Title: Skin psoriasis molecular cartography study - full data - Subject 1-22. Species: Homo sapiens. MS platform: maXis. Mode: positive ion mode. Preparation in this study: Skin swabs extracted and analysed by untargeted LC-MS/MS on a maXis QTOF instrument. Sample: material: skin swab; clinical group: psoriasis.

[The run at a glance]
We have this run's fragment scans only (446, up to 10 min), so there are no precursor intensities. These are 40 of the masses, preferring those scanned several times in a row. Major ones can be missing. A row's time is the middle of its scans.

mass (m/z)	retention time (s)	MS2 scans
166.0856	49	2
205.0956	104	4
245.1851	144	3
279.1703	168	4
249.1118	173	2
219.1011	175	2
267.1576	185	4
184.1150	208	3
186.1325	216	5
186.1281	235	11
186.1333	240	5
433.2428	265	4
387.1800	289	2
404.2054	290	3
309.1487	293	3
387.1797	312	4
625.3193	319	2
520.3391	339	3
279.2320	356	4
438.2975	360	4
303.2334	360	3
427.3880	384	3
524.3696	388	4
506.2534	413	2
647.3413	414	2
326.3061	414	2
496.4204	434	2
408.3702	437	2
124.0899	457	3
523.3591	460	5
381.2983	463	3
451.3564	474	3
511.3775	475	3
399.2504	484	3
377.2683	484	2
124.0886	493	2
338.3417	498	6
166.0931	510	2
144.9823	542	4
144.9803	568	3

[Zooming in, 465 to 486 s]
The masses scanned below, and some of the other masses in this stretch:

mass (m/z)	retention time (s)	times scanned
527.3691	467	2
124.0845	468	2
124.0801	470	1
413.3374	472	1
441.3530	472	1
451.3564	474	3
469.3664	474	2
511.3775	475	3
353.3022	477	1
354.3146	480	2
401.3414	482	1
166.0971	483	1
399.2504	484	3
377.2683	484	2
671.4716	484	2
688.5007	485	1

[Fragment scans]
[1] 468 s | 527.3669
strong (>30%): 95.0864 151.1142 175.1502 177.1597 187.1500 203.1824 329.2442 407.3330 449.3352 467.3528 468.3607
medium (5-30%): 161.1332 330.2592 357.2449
Fragments with one fitting formula: 161.1332 C12H17+, 95.0864 C7H11+. Formula: undetermined. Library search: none.

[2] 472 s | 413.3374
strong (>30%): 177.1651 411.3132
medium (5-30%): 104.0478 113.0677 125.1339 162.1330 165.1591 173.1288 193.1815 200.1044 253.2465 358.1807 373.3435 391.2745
Ion formula probably C28H45O2+. A better scan would help confirm this. Some main peaks are unassigned, so the spectrum may be mixed.

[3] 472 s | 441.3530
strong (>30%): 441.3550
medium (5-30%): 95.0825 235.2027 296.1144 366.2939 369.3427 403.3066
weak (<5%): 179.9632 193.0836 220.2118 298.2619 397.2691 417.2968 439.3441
Ion formula probably C24H50NaO5+. Another ion of the same compound would help confirm this.

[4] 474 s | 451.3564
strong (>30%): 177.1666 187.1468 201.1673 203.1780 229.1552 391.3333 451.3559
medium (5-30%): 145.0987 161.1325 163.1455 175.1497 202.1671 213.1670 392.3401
Ion formula C31H47O2+; adduct and structure open.

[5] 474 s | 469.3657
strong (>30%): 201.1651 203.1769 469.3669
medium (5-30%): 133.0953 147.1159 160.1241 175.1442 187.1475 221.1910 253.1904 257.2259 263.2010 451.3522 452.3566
Ion formula probably C31H49O3+. Some main peaks are unassigned, so the spectrum may be mixed.

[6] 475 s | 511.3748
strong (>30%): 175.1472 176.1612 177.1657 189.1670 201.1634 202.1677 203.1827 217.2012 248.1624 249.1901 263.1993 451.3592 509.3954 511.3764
Ion formula C33H51O4+; adduct and structure open. A better scan would help confirm this. Some main peaks are unassigned, so the spectrum may be mixed.

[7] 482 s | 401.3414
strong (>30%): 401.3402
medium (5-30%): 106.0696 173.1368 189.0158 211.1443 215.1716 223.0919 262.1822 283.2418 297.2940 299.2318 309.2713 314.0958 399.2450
Ion formula probably C27H45O2+.

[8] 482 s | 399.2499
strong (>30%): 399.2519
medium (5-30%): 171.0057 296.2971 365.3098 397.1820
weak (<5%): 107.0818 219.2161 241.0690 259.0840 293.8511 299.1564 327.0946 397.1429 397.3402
Ion formula probably C23H36NaO4+. A better scan would help confirm this.

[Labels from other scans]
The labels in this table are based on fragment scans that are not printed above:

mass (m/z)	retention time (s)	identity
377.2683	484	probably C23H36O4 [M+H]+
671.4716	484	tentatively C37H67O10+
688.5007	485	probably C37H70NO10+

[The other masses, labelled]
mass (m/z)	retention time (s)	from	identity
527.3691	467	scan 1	not assigned
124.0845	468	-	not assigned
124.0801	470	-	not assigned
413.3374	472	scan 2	tentatively C28H45O2+ (the spectrum may be mixed)
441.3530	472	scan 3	tentatively C24H50NaO5+
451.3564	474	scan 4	probably C31H47O2+
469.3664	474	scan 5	tentatively C31H49O3+ (the spectrum may be mixed)
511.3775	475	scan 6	probably C33H51O4+ (the spectrum may be mixed)
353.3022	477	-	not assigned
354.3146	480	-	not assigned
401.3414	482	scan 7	tentatively C27H45O2+
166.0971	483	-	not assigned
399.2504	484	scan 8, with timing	probably [M+Na]+ of the molecule that gives 377.2683 (C23H36O4)

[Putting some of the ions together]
- At 484 s, 2 masses probably come from one molecule, C23H36O4: 377.2683 [M+H]+ and 399.2504 [M+Na]+.